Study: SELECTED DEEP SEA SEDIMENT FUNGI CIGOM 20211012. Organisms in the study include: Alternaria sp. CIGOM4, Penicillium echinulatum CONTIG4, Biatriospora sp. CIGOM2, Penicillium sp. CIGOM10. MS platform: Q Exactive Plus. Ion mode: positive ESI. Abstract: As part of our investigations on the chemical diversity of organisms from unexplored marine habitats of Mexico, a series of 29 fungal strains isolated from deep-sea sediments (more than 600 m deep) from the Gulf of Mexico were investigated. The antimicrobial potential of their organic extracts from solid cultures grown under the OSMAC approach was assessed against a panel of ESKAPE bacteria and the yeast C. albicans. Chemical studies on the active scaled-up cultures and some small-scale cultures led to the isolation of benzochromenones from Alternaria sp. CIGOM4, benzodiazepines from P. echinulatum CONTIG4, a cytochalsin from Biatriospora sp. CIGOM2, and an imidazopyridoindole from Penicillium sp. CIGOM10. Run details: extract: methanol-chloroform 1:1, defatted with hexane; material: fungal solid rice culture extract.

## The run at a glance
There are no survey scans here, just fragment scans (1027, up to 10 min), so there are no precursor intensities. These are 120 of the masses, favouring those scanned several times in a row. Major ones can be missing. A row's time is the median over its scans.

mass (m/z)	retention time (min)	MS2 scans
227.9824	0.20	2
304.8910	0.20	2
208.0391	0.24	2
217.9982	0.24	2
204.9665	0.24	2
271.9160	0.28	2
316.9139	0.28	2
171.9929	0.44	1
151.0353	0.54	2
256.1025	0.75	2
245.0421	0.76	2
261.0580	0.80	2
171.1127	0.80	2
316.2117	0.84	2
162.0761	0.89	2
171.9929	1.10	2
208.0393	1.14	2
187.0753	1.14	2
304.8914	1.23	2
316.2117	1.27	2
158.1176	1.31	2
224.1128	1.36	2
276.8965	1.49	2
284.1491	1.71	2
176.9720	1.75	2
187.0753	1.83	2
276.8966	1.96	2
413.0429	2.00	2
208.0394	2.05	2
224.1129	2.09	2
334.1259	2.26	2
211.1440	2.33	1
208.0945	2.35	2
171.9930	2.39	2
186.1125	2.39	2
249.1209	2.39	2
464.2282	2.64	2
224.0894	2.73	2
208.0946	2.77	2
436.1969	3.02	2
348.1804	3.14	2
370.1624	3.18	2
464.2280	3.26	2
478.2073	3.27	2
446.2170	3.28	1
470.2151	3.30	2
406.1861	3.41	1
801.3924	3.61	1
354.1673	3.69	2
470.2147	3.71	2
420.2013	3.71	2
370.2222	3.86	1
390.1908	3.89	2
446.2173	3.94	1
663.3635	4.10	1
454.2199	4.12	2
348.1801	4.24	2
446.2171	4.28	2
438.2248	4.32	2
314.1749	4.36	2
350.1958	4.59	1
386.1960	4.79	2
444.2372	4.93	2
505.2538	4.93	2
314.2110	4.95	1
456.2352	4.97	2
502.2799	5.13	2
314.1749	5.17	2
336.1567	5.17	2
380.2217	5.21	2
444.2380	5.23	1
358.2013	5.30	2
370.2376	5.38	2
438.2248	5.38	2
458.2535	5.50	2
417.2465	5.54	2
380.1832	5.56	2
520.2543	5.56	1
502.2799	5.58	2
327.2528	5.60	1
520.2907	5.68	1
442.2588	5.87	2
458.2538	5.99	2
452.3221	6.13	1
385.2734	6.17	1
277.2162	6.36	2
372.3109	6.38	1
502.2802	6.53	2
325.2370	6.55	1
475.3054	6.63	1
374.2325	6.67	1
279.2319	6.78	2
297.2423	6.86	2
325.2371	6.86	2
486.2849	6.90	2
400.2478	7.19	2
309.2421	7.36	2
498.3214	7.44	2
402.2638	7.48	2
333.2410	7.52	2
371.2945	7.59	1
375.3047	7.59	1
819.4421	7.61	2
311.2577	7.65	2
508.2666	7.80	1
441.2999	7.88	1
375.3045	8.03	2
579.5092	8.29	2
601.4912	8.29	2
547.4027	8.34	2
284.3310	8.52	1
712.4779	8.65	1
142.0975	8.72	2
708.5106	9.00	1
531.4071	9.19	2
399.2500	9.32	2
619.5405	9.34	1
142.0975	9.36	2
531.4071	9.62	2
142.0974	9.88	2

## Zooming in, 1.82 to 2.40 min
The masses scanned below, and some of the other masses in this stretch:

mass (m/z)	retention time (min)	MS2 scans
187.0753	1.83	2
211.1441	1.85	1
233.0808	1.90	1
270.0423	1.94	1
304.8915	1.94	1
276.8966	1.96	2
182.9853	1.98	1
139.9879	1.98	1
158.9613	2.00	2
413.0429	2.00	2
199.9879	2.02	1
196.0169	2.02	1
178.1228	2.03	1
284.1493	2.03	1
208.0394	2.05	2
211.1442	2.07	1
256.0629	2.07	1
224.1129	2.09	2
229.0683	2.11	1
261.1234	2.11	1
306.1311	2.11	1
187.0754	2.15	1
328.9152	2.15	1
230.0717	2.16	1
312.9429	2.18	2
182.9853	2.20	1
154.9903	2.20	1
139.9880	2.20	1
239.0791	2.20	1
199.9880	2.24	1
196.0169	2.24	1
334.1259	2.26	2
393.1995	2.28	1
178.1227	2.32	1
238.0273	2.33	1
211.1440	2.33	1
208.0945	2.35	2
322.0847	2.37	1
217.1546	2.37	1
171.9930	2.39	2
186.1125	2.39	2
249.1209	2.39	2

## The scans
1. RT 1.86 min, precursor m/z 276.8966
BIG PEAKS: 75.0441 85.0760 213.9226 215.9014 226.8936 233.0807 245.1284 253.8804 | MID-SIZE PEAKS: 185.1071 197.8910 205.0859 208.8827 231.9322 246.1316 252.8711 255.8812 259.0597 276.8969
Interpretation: By mass alone: 75.0441 C3H7O2+. Formula: undetermined. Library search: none.

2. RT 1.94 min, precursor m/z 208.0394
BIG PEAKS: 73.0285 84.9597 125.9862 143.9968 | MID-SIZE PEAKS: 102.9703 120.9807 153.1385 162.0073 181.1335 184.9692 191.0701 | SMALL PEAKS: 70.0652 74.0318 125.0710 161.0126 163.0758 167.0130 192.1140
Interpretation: By mass alone: 73.0285 C3H5O2+. Formula: undetermined. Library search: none.

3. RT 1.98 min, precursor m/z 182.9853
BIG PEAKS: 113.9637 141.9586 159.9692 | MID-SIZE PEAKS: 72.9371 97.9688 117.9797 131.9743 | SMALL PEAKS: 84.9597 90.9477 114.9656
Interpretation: Reads as inorganic or metal-containing ion. Estimated probability 0.80.

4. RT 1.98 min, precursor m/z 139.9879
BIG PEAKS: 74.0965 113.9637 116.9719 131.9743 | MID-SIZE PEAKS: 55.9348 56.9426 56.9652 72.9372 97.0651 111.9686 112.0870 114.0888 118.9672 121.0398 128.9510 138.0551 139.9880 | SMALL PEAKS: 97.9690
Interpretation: Reads as inorganic or metal-containing ion. Estimated probability 0.80.

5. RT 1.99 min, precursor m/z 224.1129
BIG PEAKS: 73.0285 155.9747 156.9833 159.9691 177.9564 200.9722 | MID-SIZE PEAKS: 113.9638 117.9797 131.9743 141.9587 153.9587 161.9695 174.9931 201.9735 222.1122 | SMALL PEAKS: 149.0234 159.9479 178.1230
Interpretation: Likely formula C8H14O6 ([M+NH4]+, ion C8H18NO6+). Much of the strong signal is not assigned to this ion.

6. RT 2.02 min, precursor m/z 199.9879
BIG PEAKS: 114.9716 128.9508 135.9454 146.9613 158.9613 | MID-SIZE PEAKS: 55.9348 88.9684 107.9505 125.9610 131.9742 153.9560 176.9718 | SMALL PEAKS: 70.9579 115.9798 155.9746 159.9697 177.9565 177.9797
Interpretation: Reads as inorganic or metal-containing ion. Estimated probability 0.80.

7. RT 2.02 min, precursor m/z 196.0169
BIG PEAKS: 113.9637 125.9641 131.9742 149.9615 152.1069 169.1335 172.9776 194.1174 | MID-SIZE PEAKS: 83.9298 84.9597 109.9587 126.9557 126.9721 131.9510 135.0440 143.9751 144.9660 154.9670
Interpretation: Reads as inorganic or metal-containing ion. Estimated probability 0.80.

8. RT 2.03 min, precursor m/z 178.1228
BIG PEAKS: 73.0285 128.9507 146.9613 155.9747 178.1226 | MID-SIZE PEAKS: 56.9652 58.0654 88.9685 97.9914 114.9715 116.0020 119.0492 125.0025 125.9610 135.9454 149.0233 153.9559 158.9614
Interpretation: Ion formula C11H16NO+; adduct and structure open. Much of the strong signal is not assigned to this ion.

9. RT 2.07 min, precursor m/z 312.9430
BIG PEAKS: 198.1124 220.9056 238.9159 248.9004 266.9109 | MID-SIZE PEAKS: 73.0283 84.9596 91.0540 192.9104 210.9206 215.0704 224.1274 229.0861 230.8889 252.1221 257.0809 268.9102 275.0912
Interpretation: Reads as inorganic or metal-containing ion. A better scan would help confirm this. Estimated probability 0.78.

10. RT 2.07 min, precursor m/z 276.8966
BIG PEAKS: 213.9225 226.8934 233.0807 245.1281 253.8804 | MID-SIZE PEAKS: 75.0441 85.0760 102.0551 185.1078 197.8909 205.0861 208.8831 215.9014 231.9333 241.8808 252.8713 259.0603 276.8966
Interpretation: By mass alone: 75.0441 C3H7O2+. Formula: undetermined. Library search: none.

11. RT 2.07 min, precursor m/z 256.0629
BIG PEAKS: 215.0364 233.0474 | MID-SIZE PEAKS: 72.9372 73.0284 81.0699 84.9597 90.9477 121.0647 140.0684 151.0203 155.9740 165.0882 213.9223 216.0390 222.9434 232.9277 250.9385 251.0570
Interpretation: By mass alone: 121.0647 C8H9O+, 81.0699 C6H9+, 73.0284 C3H5O2+. Formula: undetermined. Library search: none.

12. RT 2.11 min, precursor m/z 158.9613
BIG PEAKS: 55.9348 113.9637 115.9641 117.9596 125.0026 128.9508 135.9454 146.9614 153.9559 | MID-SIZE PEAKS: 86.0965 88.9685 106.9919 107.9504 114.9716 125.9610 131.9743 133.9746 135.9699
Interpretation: Reads as salt cluster ion. Estimated probability 0.80.

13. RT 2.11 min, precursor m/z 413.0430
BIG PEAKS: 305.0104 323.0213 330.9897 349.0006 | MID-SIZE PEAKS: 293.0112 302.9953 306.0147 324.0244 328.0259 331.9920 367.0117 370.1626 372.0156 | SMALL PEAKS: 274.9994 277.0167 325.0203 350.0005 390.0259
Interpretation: Probably not a sample metabolite as such: iron adduct ion, FeC18H17N2O6+. Estimated probability 0.66.

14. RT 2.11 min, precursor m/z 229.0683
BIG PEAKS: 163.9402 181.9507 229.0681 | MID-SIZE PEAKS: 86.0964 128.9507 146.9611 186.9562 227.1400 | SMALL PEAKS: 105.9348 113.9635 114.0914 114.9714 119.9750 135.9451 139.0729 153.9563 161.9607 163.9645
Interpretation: Formula: undetermined. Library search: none.

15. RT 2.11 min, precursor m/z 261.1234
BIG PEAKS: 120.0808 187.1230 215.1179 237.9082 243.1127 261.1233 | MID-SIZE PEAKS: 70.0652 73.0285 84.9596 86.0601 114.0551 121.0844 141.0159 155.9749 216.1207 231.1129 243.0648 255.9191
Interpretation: [M+H]+ of C14H16N2O3; probably cyclo(-L-Phe-D-6-Hyp), O=C1C(Cc2ccccc2)N=C(O)C2(O)CCCN12 or a near isomer. Estimated probability 0.71. Likely class: Carboxylic acids and derivatives.
Candidates for C14H16N2O3 [M+H]+, with the chance of each:
cyclo(-L-Phe-D-6-Hyp), O=C1C(Cc2ccccc2)N=C(O)C2(O)CCCN12 0.19
cyclo(Phe-4-Hyp), O=C1C(Cc2ccccc2)N=C(O)C2CC(O)CN12 0.04
3S-hydroxylcyclo(S-Pro-S-Phe), O=C1NC(Cc2ccccc2)C(=O)N2C(O)CCC12 0.03
none of these 0.74
Peak formulas, by exact mass:
70.0652 C4H8N+
73.0285 C3H5O2+
86.0601 C4H8NO+
114.0551 C5H8NO2+
120.0808 C8H10N+
187.1230 C12H15N2+ loss of C2H2O3
215.1179 C13H15N2O+ loss of CH2O2
231.1129 C13H15N2O2+ loss of CH2O
243.1127 C14H15N2O2+ loss of H2O
261.1233 C14H17N2O3+ (precursor)

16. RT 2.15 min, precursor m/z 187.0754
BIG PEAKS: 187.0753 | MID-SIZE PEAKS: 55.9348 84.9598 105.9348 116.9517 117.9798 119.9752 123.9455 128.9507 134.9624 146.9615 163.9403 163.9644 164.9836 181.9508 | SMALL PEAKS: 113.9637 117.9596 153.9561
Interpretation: Reads as inorganic or metal-containing ion. Estimated probability 0.80.

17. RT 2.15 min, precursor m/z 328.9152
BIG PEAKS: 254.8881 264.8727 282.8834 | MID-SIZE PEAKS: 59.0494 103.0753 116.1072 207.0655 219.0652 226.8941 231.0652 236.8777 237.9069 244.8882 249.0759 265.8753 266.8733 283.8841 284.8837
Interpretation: Reads as inorganic or metal-containing ion. Estimated probability 0.80.

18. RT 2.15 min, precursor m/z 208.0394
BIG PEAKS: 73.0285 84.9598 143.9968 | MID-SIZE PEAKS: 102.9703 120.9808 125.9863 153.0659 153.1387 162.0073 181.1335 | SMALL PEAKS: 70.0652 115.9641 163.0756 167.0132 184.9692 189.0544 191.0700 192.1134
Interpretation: By mass alone: 73.0285 C3H5O2+. Formula: undetermined. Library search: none.

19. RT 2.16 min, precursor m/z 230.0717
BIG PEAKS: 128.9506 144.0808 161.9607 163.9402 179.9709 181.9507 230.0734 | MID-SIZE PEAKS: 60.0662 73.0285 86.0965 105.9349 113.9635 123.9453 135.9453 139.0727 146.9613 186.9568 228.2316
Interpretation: By mass alone: 144.0808 C10H10N+. Formula: undetermined. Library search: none.

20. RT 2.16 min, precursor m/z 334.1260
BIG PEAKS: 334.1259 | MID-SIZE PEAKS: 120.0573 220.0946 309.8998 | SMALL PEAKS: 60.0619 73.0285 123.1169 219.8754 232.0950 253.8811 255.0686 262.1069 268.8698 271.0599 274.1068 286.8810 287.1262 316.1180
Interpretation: Likely formula C15H21NO6 ([M+Na]+, ion C15H21NNaO6+).

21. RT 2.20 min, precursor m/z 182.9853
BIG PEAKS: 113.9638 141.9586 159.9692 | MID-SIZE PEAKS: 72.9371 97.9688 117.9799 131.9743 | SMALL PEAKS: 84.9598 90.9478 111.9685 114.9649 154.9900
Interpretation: Reads as inorganic or metal-containing ion. Estimated probability 0.80.

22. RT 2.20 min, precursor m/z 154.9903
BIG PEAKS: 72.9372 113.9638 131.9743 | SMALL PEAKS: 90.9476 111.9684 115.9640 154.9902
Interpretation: Reads as inorganic or metal-containing ion. Estimated probability 0.80.

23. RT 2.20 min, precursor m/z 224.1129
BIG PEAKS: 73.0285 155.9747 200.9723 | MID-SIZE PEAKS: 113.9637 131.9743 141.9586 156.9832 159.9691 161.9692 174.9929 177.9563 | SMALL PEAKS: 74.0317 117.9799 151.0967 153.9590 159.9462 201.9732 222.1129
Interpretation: Likely formula C8H14O6 ([M+NH4]+, ion C8H18NO6+). Much of the strong signal is not assigned to this ion.

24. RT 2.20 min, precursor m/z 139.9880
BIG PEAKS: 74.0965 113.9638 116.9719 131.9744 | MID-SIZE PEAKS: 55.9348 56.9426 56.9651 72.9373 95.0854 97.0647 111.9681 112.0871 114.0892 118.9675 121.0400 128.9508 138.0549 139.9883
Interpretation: Reads as inorganic or metal-containing ion. Estimated probability 0.80.

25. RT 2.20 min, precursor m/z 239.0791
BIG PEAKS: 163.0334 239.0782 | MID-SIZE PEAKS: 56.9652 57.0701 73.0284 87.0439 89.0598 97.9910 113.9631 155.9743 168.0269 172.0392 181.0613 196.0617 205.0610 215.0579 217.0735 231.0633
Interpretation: Ion formula C12H12N2NaO2+; adduct and structure open. This ion alone may not settle the call.

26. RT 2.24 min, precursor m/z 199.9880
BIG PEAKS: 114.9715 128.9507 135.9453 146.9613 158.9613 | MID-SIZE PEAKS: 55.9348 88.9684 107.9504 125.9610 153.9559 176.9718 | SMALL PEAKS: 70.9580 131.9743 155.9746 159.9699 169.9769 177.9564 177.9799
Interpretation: Reads as inorganic or metal-containing ion. Estimated probability 0.80.

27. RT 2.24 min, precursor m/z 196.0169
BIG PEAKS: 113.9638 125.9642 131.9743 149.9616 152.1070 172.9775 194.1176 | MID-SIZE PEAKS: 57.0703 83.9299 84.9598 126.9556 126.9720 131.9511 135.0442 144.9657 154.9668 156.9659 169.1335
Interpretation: Reads as inorganic or metal-containing ion. Estimated probability 0.80.

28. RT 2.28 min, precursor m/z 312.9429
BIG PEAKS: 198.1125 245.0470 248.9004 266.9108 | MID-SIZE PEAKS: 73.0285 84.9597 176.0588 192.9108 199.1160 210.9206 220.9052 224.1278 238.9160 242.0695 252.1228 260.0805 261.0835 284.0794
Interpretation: Reads as inorganic or metal-containing ion. A better scan would help confirm this. Estimated probability 0.78.

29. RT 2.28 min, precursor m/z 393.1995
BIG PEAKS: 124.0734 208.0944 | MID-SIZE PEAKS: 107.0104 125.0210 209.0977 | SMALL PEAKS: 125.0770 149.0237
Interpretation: Best ion formula, uncertain: C18H30N2NaO6+. Estimated probability 0.88.
Peak formulas, by exact mass:
107.0104 C4H4NaO2+
124.0734 C5H11NNaO+
125.0210 C4H6NaO3+
208.0944 C9H15NNaO3+

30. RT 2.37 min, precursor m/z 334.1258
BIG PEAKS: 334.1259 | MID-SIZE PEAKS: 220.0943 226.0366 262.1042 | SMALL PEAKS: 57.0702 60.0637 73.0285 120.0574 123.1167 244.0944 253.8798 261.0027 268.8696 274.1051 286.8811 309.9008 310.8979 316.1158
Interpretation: Ion formula C15H21NNaO6+; adduct and structure open. Estimated probability 0.91.
Peak formulas, by exact mass:
57.0702 C4H9+
73.0285 C3H5O2+
120.0574 C8H8O+•
123.1167 C9H15+
220.0943 C10H15NNaO3+
244.0944 C12H15NNaO3+ loss of C3H6O3
262.1042 C12H17NNaO4+ loss of C3H4O2
274.1051 C13H17NNaO4+ loss of C2H4O2
316.1158 C15H19NNaO5+ loss of H2O
334.1259 C15H21NNaO6+ (precursor)

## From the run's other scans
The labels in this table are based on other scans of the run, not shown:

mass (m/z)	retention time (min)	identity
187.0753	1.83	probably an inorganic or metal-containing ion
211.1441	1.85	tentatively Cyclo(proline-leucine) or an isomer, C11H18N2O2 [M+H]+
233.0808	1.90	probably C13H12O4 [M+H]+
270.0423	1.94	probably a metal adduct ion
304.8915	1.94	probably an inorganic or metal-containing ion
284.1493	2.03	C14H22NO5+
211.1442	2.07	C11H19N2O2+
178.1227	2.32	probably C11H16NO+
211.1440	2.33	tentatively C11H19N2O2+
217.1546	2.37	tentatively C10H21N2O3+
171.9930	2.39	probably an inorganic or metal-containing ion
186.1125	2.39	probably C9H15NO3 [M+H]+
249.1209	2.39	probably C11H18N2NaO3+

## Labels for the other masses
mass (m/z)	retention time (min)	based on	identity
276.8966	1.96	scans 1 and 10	unassigned
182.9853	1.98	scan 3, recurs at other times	probably an inorganic or metal-containing ion (perhaps background, or a peak's tail)
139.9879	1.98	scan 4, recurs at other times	probably an inorganic or metal-containing ion (perhaps background, or a peak's tail)
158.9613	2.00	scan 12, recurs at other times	probably a salt cluster ion (perhaps background, or a peak's tail)
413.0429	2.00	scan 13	probably an iron adduct ion
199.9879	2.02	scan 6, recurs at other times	probably an inorganic or metal-containing ion (perhaps background, or a peak's tail)
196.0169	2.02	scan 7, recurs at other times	probably an inorganic or metal-containing ion (perhaps background, or a peak's tail)
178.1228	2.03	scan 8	probably C11H16NO+ (the spectrum may be mixed)
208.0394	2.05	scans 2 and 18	unassigned
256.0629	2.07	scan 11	unassigned
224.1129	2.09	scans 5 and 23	probably C8H14O6 [M+NH4]+ (the spectrum may be mixed)
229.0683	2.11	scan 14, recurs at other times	unassigned (perhaps background, or a peak's tail)
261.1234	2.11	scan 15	likely cyclo(-L-Phe-D-6-Hyp) or an isomer, C14H16N2O3 [M+H]+
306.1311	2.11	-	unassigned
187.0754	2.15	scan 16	probably an inorganic or metal-containing ion
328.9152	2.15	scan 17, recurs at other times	probably an inorganic or metal-containing ion (perhaps background, or a peak's tail)
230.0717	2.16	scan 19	unassigned
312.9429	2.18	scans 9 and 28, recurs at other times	probably an inorganic or metal-containing ion (perhaps background, or a peak's tail)
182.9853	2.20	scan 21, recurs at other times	probably an inorganic or metal-containing ion (perhaps background, or a peak's tail)
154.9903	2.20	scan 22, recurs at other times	probably an inorganic or metal-containing ion (perhaps background, or a peak's tail)
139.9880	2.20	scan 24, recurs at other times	probably an inorganic or metal-containing ion (perhaps background, or a peak's tail)
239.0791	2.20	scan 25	probably C12H12N2NaO2+
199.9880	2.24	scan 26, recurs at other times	probably an inorganic or metal-containing ion (perhaps background, or a peak's tail)
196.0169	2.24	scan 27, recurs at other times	probably an inorganic or metal-containing ion (perhaps background, or a peak's tail)
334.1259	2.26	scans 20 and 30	probably C15H21NO6 [M+Na]+
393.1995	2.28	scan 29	tentatively C18H30N2NaO6+
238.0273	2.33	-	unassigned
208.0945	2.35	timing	probably [M+Na]+ of the molecule that gives 186.1125 (C9H15NO3)
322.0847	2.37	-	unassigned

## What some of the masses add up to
- At 2.39 min, 2 masses probably come from one molecule, C9H15NO3: 186.1125 [M+H]+ and 208.0945 [M+Na]+.